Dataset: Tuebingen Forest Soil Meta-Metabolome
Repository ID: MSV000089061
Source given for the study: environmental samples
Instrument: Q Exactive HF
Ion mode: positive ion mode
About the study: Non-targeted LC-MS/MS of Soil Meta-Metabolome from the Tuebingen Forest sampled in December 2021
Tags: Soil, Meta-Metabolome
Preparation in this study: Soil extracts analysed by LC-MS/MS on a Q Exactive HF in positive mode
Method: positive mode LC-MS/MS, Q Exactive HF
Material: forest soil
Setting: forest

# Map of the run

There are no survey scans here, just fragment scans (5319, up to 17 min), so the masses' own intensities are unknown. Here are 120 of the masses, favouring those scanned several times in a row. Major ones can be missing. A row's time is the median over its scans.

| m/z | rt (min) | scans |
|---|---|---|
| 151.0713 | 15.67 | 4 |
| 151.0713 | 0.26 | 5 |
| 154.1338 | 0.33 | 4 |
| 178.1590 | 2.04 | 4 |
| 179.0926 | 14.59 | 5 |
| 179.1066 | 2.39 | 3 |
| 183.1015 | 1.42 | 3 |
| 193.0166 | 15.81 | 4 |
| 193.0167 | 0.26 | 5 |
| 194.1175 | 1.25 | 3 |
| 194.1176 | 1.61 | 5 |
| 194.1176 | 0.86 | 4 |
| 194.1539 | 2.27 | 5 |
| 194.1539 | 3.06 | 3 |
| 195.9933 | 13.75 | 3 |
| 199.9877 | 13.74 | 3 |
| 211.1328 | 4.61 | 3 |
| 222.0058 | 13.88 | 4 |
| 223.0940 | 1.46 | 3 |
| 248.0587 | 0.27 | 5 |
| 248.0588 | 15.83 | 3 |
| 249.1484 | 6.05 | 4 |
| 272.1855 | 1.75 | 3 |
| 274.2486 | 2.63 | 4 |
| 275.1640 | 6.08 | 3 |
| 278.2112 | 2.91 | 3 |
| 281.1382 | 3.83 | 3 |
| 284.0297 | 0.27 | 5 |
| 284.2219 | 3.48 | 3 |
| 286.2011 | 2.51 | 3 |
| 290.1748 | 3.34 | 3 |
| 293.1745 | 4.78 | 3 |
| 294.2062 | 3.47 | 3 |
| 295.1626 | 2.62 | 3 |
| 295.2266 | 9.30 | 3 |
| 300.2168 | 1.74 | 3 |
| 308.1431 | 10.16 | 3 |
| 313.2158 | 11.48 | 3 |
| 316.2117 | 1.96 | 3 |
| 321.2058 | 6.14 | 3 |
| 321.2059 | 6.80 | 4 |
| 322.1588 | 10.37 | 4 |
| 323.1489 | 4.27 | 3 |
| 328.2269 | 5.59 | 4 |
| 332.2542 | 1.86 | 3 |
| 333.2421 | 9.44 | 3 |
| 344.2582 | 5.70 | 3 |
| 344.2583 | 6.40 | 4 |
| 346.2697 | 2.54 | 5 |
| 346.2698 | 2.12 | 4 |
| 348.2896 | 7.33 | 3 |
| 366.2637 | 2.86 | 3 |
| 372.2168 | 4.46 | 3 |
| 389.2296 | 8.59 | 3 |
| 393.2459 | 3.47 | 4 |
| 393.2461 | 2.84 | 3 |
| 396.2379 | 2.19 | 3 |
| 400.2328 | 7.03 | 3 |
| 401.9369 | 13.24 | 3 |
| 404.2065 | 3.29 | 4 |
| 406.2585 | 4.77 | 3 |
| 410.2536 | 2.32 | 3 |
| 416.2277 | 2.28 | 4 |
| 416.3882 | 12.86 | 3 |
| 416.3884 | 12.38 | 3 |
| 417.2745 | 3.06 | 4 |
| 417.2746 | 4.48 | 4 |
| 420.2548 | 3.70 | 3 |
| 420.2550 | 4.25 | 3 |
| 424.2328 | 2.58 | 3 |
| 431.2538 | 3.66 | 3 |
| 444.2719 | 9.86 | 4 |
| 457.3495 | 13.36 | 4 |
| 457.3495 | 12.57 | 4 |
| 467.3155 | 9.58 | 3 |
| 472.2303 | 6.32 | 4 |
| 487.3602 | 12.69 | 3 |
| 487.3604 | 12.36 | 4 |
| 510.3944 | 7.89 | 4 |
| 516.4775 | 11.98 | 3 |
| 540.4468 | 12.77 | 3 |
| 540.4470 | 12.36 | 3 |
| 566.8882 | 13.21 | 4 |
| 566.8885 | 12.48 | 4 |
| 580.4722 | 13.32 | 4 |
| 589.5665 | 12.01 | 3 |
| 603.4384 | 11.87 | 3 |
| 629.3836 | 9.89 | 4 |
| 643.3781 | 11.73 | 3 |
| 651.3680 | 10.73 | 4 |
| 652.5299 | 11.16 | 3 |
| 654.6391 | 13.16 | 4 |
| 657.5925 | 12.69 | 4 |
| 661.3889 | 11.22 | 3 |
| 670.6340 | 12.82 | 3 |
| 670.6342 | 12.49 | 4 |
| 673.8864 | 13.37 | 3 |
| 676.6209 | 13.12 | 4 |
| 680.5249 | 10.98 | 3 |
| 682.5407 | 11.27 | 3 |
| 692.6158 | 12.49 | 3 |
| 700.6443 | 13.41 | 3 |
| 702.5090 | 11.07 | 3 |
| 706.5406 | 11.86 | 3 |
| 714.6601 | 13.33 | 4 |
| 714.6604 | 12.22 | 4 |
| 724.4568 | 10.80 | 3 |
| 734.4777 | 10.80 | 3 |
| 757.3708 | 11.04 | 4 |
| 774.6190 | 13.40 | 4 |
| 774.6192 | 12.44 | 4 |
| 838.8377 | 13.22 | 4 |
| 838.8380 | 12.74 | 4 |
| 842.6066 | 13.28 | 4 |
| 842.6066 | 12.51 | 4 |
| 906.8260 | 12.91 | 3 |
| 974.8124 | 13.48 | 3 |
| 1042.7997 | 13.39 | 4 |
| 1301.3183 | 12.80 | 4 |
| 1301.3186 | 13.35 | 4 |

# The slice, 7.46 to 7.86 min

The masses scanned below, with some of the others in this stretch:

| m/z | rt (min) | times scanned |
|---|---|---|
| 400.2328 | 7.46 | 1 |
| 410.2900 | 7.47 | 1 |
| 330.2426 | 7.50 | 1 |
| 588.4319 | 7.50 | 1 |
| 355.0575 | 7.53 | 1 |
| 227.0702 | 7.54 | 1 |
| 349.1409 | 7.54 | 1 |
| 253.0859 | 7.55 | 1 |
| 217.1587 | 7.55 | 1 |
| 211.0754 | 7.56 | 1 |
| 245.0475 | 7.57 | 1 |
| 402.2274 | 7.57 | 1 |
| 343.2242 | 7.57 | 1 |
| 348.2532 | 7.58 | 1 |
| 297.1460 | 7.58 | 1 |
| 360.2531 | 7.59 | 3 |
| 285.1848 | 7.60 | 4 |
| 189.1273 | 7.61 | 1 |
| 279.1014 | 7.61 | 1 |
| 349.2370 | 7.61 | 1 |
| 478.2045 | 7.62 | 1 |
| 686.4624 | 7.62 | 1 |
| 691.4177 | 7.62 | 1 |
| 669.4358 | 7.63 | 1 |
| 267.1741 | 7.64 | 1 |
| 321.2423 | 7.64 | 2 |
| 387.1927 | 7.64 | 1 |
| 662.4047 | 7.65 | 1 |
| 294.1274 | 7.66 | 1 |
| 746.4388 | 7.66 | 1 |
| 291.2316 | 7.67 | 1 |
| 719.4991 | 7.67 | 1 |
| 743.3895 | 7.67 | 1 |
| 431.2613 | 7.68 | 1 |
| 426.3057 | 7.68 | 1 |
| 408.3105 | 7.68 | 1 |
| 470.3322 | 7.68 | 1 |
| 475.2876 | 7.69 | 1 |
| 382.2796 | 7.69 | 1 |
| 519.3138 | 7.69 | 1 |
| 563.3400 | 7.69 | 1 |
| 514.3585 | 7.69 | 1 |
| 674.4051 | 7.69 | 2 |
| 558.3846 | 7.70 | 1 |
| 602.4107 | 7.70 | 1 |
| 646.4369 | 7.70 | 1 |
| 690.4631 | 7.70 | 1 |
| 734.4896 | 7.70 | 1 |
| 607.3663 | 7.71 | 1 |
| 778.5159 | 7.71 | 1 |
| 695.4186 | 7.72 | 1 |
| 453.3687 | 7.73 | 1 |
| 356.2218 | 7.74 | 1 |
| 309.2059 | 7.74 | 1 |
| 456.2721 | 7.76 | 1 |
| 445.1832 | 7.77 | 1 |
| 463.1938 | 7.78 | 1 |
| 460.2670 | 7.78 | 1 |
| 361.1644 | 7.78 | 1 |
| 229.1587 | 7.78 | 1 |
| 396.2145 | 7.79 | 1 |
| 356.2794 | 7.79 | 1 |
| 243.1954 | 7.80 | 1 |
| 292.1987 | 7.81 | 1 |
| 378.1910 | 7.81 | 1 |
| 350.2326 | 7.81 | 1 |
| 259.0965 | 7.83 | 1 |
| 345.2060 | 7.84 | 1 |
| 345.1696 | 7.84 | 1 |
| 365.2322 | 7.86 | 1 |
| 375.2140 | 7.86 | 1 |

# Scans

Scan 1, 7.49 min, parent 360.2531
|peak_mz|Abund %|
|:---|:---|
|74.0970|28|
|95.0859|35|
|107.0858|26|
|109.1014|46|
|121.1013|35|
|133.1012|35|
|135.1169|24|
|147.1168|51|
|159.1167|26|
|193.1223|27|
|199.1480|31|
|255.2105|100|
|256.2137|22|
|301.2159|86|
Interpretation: C22H34NO3+; most likely C22H33NO3 as [M+H]+. No structure assigned. Class: Prenol lipids.
Peak assignments: 74.0970 C4H12N+; 95.0859 C7H11+; 107.0858 C8H11+; 109.1014 C8H13+; 193.1223 C12H17O2+; 199.1480 C15H19+; 255.2105 C19H27+; 301.2159 C20H29O2+

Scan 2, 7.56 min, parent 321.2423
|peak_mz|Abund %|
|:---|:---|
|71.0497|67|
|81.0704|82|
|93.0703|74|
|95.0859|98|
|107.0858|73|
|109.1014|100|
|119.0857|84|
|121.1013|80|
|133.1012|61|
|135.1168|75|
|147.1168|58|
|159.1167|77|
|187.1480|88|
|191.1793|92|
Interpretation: C20H33O3+; most likely C20H32O3 as [M+H]+. No structure assigned.
Peak assignments: 71.0497 C4H7O+; 81.0704 C6H9+; 93.0703 C7H9+; 95.0859 C7H11+; 107.0858 C8H11+; 109.1014 C8H13+; 119.0857 C9H11+; 187.1480 C14H19+; 191.1793 C14H23+

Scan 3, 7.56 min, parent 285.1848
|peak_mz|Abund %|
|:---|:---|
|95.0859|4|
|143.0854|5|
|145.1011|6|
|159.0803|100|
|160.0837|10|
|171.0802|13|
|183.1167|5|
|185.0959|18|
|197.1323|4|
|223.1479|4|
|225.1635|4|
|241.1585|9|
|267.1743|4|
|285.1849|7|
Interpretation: The ion is C19H25O2+.
Peak assignments: 95.0859 C7H11+; 143.0854 C11H11+; 159.0803 C11H11O+; 171.0802 C12H11O+; 183.1167 C14H15+; 185.0959 C13H13O+; 225.1635 C17H21+; 241.1585 C17H21O+; 267.1743 C19H23O+; 285.1849 precursor

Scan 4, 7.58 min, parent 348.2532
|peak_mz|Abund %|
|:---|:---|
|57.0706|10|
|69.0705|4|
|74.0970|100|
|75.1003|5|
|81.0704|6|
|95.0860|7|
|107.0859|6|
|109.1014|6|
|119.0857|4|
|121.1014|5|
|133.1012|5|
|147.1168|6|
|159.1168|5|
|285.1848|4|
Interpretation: The ion is C21H34NO3+.
Peak assignments: 57.0706 C4H9+; 69.0705 C5H9+; 81.0704 C6H9+; 95.0860 C7H11+; 107.0859 C8H11+; 109.1014 C8H13+; 285.1848 C19H25O2+

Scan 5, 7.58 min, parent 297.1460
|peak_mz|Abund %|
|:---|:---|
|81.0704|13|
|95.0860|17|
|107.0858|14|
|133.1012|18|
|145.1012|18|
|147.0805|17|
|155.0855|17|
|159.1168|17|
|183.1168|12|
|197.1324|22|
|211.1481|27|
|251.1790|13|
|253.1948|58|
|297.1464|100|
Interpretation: C17H22NaO3+; most likely C17H22O3 as [M+Na]+. No structure assigned. This ion alone may not settle the call.
Peak assignments: 81.0704 C6H9+; 95.0860 C7H11+; 107.0858 C8H11+; 147.0805 C10H11O+; 155.0855 C12H11+; 183.1168 C14H15+; 197.1324 C15H17+; 211.1481 C16H19+; 297.1464 precursor

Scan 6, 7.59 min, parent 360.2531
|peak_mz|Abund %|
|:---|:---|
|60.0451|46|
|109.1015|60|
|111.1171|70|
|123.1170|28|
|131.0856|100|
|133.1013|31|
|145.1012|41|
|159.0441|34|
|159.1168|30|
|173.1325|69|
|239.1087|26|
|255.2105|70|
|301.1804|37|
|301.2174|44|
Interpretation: The ion is C22H34NO3+.
Chance of each structure for C22H30O3 [M+NH4]+: CC(=O)OC(=O)C1(C)CCCC2(C)c3ccc(C(C)C)cc3CCC12 (in silico): 10%; none of these: 90%
Peak assignments: 60.0451 C2H6NO+; 109.1015 C8H13+; 111.1171 C8H15+; 159.0441 C10H7O2+; 255.2105 C19H27+; 301.1804 C19H25O3+; 301.2174 C20H29O2+

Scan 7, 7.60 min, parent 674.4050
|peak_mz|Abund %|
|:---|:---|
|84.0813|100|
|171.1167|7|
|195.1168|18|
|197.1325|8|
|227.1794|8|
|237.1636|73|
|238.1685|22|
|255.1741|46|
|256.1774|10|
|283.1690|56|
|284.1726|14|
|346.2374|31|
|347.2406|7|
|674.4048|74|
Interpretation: By mass alone: 171.1167 C13H15+, 84.0813 C5H10N+. Possible markers: 84.0813 (lysine or pipecolate immonium).

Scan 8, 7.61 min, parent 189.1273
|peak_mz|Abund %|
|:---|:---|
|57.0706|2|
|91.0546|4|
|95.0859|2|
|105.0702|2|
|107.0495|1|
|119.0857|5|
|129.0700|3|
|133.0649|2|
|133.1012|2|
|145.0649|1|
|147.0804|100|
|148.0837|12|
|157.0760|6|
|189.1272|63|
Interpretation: The ion is C13H17O+.
Peak assignments: 119.0857 C9H11+; 147.0804 C10H11O+; 189.1272 precursor

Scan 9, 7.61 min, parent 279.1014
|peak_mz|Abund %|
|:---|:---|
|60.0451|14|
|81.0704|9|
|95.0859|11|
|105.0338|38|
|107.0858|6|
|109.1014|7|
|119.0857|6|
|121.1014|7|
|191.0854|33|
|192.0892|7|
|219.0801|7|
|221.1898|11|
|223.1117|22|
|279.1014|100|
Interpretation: C18H15O3+; most likely C18H14O3 as [M+H]+. No structure assigned.
Chance of each structure for C18H14O3 [M+H]+: 4-methoxy-3,6-diphenylpyran-2-one, COc1cc(-c2ccccc2)oc(=O)c1-c1ccccc1: 14%; none of these: 86%
Peak assignments: 81.0704 C6H9+; 105.0338 C7H5O+; 191.0854 C15H11+; 219.0801 C16H11O+; 223.1117 C16H15O+; 279.1014 precursor

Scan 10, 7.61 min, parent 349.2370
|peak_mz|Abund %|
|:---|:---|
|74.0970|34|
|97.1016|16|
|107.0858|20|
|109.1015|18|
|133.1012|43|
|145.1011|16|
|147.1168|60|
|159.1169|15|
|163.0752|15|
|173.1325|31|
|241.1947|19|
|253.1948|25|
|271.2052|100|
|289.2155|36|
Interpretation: C21H33O4+; most likely C21H32O4 as [M+H]+. No structure assigned.
Peak assignments: 97.1016 C7H13+; 107.0858 C8H11+; 109.1015 C8H13+; 163.0752 C10H11O2+; 241.1947 C18H25+; 253.1948 C19H25+; 271.2052 C19H27O+

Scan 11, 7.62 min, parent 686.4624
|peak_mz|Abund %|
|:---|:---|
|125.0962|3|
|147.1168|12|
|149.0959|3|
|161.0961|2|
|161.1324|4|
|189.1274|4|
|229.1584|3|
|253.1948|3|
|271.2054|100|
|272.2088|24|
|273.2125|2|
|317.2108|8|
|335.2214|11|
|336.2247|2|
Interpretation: C40H64NO8+; most likely C40H60O8 as [M+NH4]+. No structure assigned.
Peak assignments: 189.1274 C13H17O+; 271.2054 C19H27O+; 317.2108 C20H29O3+; 335.2214 C20H31O4+

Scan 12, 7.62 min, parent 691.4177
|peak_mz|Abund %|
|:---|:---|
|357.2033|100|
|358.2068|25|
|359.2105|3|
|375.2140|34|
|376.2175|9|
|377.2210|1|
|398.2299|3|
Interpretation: Appears at about the same time as scan 11, and together they fit one molecule, C40H60O8, as [M+NH4]+ there and [M+Na]+ here. The ion is then C40H60NaO8+.
Peak assignments: 357.2033 C20H30NaO4+; 375.2140 C20H32NaO5+

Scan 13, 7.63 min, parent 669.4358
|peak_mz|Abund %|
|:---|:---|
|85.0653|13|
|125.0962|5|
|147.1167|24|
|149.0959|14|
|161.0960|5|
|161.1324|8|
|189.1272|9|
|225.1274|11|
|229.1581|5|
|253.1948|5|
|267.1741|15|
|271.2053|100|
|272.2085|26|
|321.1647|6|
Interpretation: Comes out with scan 11, and together they fit one molecule, C40H60O8, as [M+NH4]+ there and [M+H]+ here. The ion is then C40H61O8+.
Peak assignments: 85.0653 C5H9O+; 125.0962 C8H13O+; 161.0960 C11H13O+; 161.1324 C12H17+; 189.1272 C13H17O+; 225.1274 C16H17O+; 229.1581 C16H21O+; 253.1948 C19H25+; 267.1741 C19H23O+; 271.2053 C19H27O+; 321.1647 C25H21+

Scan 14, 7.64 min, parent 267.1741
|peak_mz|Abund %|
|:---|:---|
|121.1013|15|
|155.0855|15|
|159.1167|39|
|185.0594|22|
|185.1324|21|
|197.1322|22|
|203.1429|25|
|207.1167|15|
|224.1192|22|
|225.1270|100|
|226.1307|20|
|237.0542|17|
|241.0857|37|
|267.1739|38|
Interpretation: Tentative composition C19H23O+.
Peak assignments: 155.0855 C12H11+; 185.1324 C14H17+; 197.1322 C15H17+; 203.1429 C14H19O+; 207.1167 C16H15+; 224.1192 C16H16O+•; 225.1270 C16H17O+; 267.1739 precursor

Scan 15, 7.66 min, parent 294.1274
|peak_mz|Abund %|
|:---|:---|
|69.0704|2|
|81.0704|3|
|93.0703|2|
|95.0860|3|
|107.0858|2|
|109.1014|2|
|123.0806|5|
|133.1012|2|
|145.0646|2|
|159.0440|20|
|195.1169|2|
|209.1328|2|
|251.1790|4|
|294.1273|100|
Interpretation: By mass alone: 145.0646 C10H9O+, 123.0806 C8H11O+, 109.1014 C8H13+, 107.0858 C8H11+, 95.0860 C7H11+, 93.0703 C7H9+, 81.0704 C6H9+, 69.0704 C5H9+.

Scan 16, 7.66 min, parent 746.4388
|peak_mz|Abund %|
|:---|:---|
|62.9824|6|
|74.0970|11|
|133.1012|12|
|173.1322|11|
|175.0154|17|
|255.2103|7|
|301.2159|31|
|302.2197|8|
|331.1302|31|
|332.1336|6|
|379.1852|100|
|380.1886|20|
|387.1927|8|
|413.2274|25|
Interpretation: No annotation.

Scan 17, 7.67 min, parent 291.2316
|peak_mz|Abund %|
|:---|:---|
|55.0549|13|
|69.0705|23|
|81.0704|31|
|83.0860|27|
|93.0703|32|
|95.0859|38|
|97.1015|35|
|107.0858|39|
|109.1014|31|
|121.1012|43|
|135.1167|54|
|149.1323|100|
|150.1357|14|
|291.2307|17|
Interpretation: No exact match. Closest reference: FA 18:3;O ([M+H-H2O]+ 277.2162), shifted by +14.0157 (+CH2). Ion formula C19H31O2+. Suggests one more CH2 (methylated form or homolog). The link is tentative.
Peak assignments: 55.0549 C4H7+; 69.0705 C5H9+; 81.0704 C6H9+; 83.0860 C6H11+; 93.0703 C7H9+; 95.0859 C7H11+; 97.1015 C7H13+; 107.0858 C8H11+; 109.1014 C8H13+; 149.1323 C11H17+; 291.2307 precursor

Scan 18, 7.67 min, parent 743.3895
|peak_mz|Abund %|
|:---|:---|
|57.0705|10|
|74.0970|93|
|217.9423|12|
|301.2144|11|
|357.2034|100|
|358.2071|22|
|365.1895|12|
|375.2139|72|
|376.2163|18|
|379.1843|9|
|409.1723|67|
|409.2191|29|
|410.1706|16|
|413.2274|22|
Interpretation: By mass alone: 74.0970 C4H12N+.

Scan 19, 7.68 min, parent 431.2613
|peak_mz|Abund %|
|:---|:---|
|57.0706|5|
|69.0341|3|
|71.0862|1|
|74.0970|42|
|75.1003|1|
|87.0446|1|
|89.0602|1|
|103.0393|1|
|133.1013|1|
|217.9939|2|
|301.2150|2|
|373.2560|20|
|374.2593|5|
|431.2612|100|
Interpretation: The ion is C20H40NaO8+. This ion alone may not settle the call.

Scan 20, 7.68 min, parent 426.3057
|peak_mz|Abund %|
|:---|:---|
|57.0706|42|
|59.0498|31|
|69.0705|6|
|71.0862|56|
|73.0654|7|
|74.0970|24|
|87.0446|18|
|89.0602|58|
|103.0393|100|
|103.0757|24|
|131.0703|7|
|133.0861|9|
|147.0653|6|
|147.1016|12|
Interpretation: The ion is C20H44NO8+. Class: Carboxylic acids and derivatives.
Peak assignments: 57.0706 C4H9+; 59.0498 C3H7O+; 69.0705 C5H9+; 71.0862 C5H11+; 73.0654 C4H9O+; 87.0446 C4H7O2+; 89.0602 C4H9O2+; 103.0393 C4H7O3+; 103.0757 C5H11O2+; 131.0703 C6H11O3+; 147.0653 C6H11O4+; 147.1016 C7H15O3+

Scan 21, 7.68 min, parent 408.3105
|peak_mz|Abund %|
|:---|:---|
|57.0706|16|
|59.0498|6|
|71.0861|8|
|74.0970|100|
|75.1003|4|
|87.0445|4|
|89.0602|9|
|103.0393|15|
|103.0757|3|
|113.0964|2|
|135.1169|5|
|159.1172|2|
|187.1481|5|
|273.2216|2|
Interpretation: The ion is C24H42NO4+.
Peak assignments: 57.0706 C4H9+; 59.0498 C3H7O+; 71.0861 C5H11+; 74.0970 C4H12N+; 103.0393 C4H7O3+; 187.1481 C14H19+

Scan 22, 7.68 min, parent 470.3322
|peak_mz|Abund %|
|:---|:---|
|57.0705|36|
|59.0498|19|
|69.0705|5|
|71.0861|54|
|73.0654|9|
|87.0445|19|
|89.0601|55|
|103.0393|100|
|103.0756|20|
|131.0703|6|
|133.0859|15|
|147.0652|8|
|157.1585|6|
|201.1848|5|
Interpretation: [M+NH4]+ of C22H44O9; a weak lead is CCCCCCCCOCCOCCOCCOCCOCCOCCOCC(=O)O or something close to it.
Chance of each structure for C22H44O9 [M+NH4]+: CCCCCCCCOCCOCCOCCOCCOCCOCCOCC(=O)O: 41%; none of these: 59%
Peak assignments: 57.0705 C4H9+; 59.0498 C3H7O+; 69.0705 C5H9+; 71.0861 C5H11+; 73.0654 C4H9O+; 87.0445 C4H7O2+; 89.0601 C4H9O2+; 103.0393 C4H7O3+; 103.0756 C5H11O2+; 131.0703 C6H11O3+; 147.0652 C6H11O4+; 157.1585 C10H21O+; 201.1848 C12H25O2+

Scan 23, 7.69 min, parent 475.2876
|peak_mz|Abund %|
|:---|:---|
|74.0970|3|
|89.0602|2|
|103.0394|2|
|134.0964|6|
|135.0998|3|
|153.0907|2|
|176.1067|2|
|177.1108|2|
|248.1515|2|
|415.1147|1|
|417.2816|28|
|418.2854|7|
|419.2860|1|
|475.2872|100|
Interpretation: Elutes with scan 22, and the two masses fit one molecule, C22H44O9, as [M+NH4]+ there and [M+Na]+ here. The ion is then C22H44NaO9+.

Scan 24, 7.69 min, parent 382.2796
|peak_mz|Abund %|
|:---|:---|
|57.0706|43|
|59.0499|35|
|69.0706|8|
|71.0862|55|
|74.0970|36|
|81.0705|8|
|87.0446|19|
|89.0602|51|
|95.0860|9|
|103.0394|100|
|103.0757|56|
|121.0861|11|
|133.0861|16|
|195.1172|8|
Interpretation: The ion is C18H40NO7+.
Peak assignments: 57.0706 C4H9+; 59.0499 C3H7O+; 69.0706 C5H9+; 71.0862 C5H11+; 81.0705 C6H9+; 87.0446 C4H7O2+; 89.0602 C4H9O2+; 95.0860 C7H11+; 103.0394 C4H7O3+; 103.0757 C5H11O2+; 195.1172 C15H15+

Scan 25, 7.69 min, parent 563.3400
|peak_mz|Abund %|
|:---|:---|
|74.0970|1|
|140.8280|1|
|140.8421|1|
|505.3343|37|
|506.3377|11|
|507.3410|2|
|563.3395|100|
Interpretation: C26H52NaO11+; most likely C26H52O11 as [M+Na]+. No structure assigned. This ion alone may not settle the call.
Peak assignments: 505.3343 C24H50NaO9+; 563.3395 precursor

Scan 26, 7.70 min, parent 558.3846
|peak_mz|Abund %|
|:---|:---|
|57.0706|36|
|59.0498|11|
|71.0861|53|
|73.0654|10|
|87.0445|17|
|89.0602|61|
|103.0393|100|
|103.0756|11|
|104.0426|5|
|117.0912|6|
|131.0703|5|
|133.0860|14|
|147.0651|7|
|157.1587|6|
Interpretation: Elutes with scan 25, and the two masses fit one molecule, C26H52O11, as [M+Na]+ there and [M+NH4]+ here. [M+NH4]+ of C26H52O11; best candidate, uncertain: CCCCCCCCOCCOCCOCCOCCOCCOCCOCCOCCOCC(=O)O.
Chance of each structure for C26H52O11 [M+NH4]+: CCCCCCCCOCCOCCOCCOCCOCCOCCOCCOCCOCC(=O)O: 52%; none of these: 48%
Peak assignments: 57.0706 C4H9+; 59.0498 C3H7O+; 71.0861 C5H11+; 73.0654 C4H9O+; 87.0445 C4H7O2+; 89.0602 C4H9O2+; 103.0393 C4H7O3+; 103.0756 C5H11O2+; 117.0912 C6H13O2+; 131.0703 C6H11O3+; 147.0651 C6H11O4+; 157.1587 C10H21O+

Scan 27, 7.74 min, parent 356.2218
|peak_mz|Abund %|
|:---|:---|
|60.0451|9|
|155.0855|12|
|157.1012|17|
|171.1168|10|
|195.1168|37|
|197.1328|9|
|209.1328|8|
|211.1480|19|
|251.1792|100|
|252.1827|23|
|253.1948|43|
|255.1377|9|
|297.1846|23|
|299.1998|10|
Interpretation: The ion is C22H30NO3+.
Peak assignments: 60.0451 C2H6NO+; 155.0855 C12H11+; 157.1012 C12H13+; 171.1168 C13H15+; 195.1168 C15H15+; 197.1328 C15H17+; 209.1328 C16H17+; 211.1480 C16H19+; 251.1792 C19H23+; 253.1948 C19H25+; 255.1377 C17H19O2+; 297.1846 C20H25O2+

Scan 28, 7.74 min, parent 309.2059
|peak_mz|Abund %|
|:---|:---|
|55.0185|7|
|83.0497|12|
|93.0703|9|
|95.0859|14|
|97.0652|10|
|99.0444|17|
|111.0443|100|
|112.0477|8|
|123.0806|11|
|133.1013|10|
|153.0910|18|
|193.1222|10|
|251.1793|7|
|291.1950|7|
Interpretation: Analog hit: FA 18:3;O2 | [M+H-H2O]+ | delta +15.9949 | +O. That gives C18H29O4+. The scaffold is a hypothesis.
Peak assignments: 55.0185 C3H3O+; 83.0497 C5H7O+; 93.0703 C7H9+; 95.0859 C7H11+; 97.0652 C6H9O+; 99.0444 C5H7O2+; 111.0443 C6H7O2+; 123.0806 C8H11O+; 153.0910 C9H13O2+; 193.1222 C12H17O2+; 291.1950 C18H27O3+

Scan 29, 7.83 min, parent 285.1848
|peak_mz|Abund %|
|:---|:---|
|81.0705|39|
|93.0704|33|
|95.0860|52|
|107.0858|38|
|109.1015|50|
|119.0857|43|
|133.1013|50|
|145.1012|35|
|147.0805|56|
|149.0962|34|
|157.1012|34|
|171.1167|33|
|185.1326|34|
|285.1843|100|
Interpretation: The ion is C19H25O2+.
Peak assignments: 81.0705 C6H9+; 93.0704 C7H9+; 95.0860 C7H11+; 107.0858 C8H11+; 109.1015 C8H13+; 119.0857 C9H11+; 147.0805 C10H11O+; 157.1012 C12H13+; 171.1167 C13H15+; 185.1326 C14H17+; 285.1843 precursor

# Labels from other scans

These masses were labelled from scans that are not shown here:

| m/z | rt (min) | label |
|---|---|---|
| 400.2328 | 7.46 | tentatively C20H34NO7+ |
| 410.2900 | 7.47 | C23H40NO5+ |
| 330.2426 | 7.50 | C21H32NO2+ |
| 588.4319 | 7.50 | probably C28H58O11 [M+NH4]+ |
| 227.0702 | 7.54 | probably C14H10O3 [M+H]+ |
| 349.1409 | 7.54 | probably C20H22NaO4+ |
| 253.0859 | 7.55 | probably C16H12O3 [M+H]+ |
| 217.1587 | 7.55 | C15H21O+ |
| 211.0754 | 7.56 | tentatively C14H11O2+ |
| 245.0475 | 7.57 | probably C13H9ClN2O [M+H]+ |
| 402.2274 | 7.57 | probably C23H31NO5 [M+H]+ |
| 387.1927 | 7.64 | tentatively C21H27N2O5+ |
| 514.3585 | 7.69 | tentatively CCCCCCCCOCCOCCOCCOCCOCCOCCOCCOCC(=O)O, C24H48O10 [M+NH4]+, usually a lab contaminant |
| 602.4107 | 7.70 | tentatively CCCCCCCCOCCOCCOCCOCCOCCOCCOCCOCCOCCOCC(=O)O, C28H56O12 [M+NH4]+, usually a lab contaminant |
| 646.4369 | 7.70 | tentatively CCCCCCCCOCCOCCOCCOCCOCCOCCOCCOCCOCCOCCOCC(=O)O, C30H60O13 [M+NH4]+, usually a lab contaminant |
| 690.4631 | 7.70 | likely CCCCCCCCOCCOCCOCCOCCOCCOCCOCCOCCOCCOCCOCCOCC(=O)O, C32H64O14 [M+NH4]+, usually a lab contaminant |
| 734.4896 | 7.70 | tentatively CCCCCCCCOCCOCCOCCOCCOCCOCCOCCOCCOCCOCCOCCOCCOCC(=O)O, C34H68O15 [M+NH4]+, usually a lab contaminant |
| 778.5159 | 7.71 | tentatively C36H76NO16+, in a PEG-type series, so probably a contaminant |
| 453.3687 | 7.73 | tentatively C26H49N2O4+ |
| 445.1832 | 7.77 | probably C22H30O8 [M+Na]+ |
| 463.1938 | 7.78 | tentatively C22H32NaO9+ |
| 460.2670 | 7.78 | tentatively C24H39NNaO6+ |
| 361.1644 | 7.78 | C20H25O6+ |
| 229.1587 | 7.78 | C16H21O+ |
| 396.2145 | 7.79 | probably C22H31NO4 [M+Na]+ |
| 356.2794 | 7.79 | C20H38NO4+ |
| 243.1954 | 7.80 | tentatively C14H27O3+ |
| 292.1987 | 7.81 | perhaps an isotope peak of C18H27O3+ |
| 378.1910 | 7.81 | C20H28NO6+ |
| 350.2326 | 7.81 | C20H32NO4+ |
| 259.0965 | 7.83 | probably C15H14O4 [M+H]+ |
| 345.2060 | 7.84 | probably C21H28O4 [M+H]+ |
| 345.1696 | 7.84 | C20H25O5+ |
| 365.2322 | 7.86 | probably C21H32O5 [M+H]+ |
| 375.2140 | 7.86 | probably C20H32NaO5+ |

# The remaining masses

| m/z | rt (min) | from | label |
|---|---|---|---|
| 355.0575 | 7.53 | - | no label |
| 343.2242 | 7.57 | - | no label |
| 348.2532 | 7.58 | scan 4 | C21H34NO3+ |
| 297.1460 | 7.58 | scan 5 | probably C17H22O3 [M+Na]+ |
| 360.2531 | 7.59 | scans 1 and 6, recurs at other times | probably C22H33NO3 [M+H]+ (perhaps background, or a peak's tail) |
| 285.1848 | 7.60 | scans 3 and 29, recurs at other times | C19H25O2+ (perhaps background, or a peak's tail) |
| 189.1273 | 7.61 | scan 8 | C13H17O+ |
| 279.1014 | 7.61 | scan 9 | probably C18H14O3 [M+H]+ |
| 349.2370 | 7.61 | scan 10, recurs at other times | probably C21H32O4 [M+H]+ (perhaps background, or a peak's tail) |
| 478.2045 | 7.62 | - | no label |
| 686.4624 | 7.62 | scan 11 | probably C40H60O8 [M+NH4]+ |
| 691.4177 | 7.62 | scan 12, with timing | probably [M+Na]+ of the molecule that gives 686.4624 (C40H60O8) |
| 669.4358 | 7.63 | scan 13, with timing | probably [M+H]+ of the molecule that gives 686.4624 (C40H60O8) |
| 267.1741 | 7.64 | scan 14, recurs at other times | tentatively C19H23O+ (perhaps background, or a peak's tail) |
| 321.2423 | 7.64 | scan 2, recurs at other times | probably C20H32O3 [M+H]+ (perhaps background, or a peak's tail) |
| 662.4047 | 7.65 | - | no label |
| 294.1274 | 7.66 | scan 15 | no label |
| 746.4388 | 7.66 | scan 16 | no label |
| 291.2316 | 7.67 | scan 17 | C19H31O2+ |
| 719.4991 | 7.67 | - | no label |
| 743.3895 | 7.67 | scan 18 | no label |
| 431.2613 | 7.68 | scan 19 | probably C20H40NaO8+ |
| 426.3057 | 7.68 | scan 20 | C20H44NO8+, in a PEG-type series, so probably a contaminant |
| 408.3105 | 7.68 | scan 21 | C24H42NO4+ |
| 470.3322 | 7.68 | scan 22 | tentatively CCCCCCCCOCCOCCOCCOCCOCCOCCOCC(=O)O or an isomer, C22H44O9 [M+NH4]+, usually a lab contaminant |
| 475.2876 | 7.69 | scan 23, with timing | probably [M+Na]+ of the molecule that gives 470.3322 (tentatively CCCCCCCCOCCOCCOCCOCCOCCOCCOCC(=O)O or an isomer), usually a lab contaminant |
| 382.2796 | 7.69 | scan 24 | C18H40NO7+, in a PEG-type series, so probably a contaminant |
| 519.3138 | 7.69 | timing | probably [M+Na]+ of the molecule that gives 514.3585 (tentatively CCCCCCCCOCCOCCOCCOCCOCCOCCOCCOCC(=O)O), usually a lab contaminant |
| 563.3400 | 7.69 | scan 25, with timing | probably [M+Na]+ of the molecule that gives 558.3846 (tentatively CCCCCCCCOCCOCCOCCOCCOCCOCCOCCOCCOCC(=O)O), usually a lab contaminant |
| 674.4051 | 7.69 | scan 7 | no label |
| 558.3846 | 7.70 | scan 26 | tentatively CCCCCCCCOCCOCCOCCOCCOCCOCCOCCOCCOCC(=O)O, C26H52O11 [M+NH4]+, usually a lab contaminant |
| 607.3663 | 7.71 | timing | probably [M+Na]+ of the molecule that gives 602.4107 (tentatively CCCCCCCCOCCOCCOCCOCCOCCOCCOCCOCCOCCOCC(=O)O), usually a lab contaminant |
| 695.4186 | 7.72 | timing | probably [M+Na]+ of the molecule that gives 690.4631 (C32H64O14), usually a lab contaminant |
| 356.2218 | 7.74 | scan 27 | C22H30NO3+ |
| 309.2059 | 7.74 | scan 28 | C18H29O4+ |
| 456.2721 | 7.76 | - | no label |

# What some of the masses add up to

- At 7.62 min, 3 masses probably come from one molecule, C40H60O8: 686.4624 [M+NH4]+, 669.4358 [M+H]+ and 691.4177 [M+Na]+.
- At 7.68 min, 2 masses probably come from one molecule, tentatively CCCCCCCCOCCOCCOCCOCCOCCOCCOCC(=O)O or an isomer (C22H44O9), usually a lab contaminant: 470.3322 [M+NH4]+ and 475.2876 [M+Na]+.
- At 7.69 min, 2 masses probably come from one molecule, tentatively CCCCCCCCOCCOCCOCCOCCOCCOCCOCCOCC(=O)O (C24H48O10), usually a lab contaminant: 514.3585 [M+NH4]+ and 519.3138 [M+Na]+.
- At 7.70 min, 2 masses probably come from one molecule, tentatively CCCCCCCCOCCOCCOCCOCCOCCOCCOCCOCCOCC(=O)O (C26H52O11), usually a lab contaminant: 558.3846 [M+NH4]+ and 563.3400 [M+Na]+.
- At 7.70 min, 2 masses probably come from one molecule, tentatively CCCCCCCCOCCOCCOCCOCCOCCOCCOCCOCCOCCOCC(=O)O (C28H56O12), usually a lab contaminant: 602.4107 [M+NH4]+ and 607.3663 [M+Na]+.
- At 7.70 min, 2 masses probably come from one molecule, likely CCCCCCCCOCCOCCOCCOCCOCCOCCOCCOCCOCCOCCOCCOCC(=O)O (C32H64O14), usually a lab contaminant: 690.4631 [M+NH4]+ and 695.4186 [M+Na]+.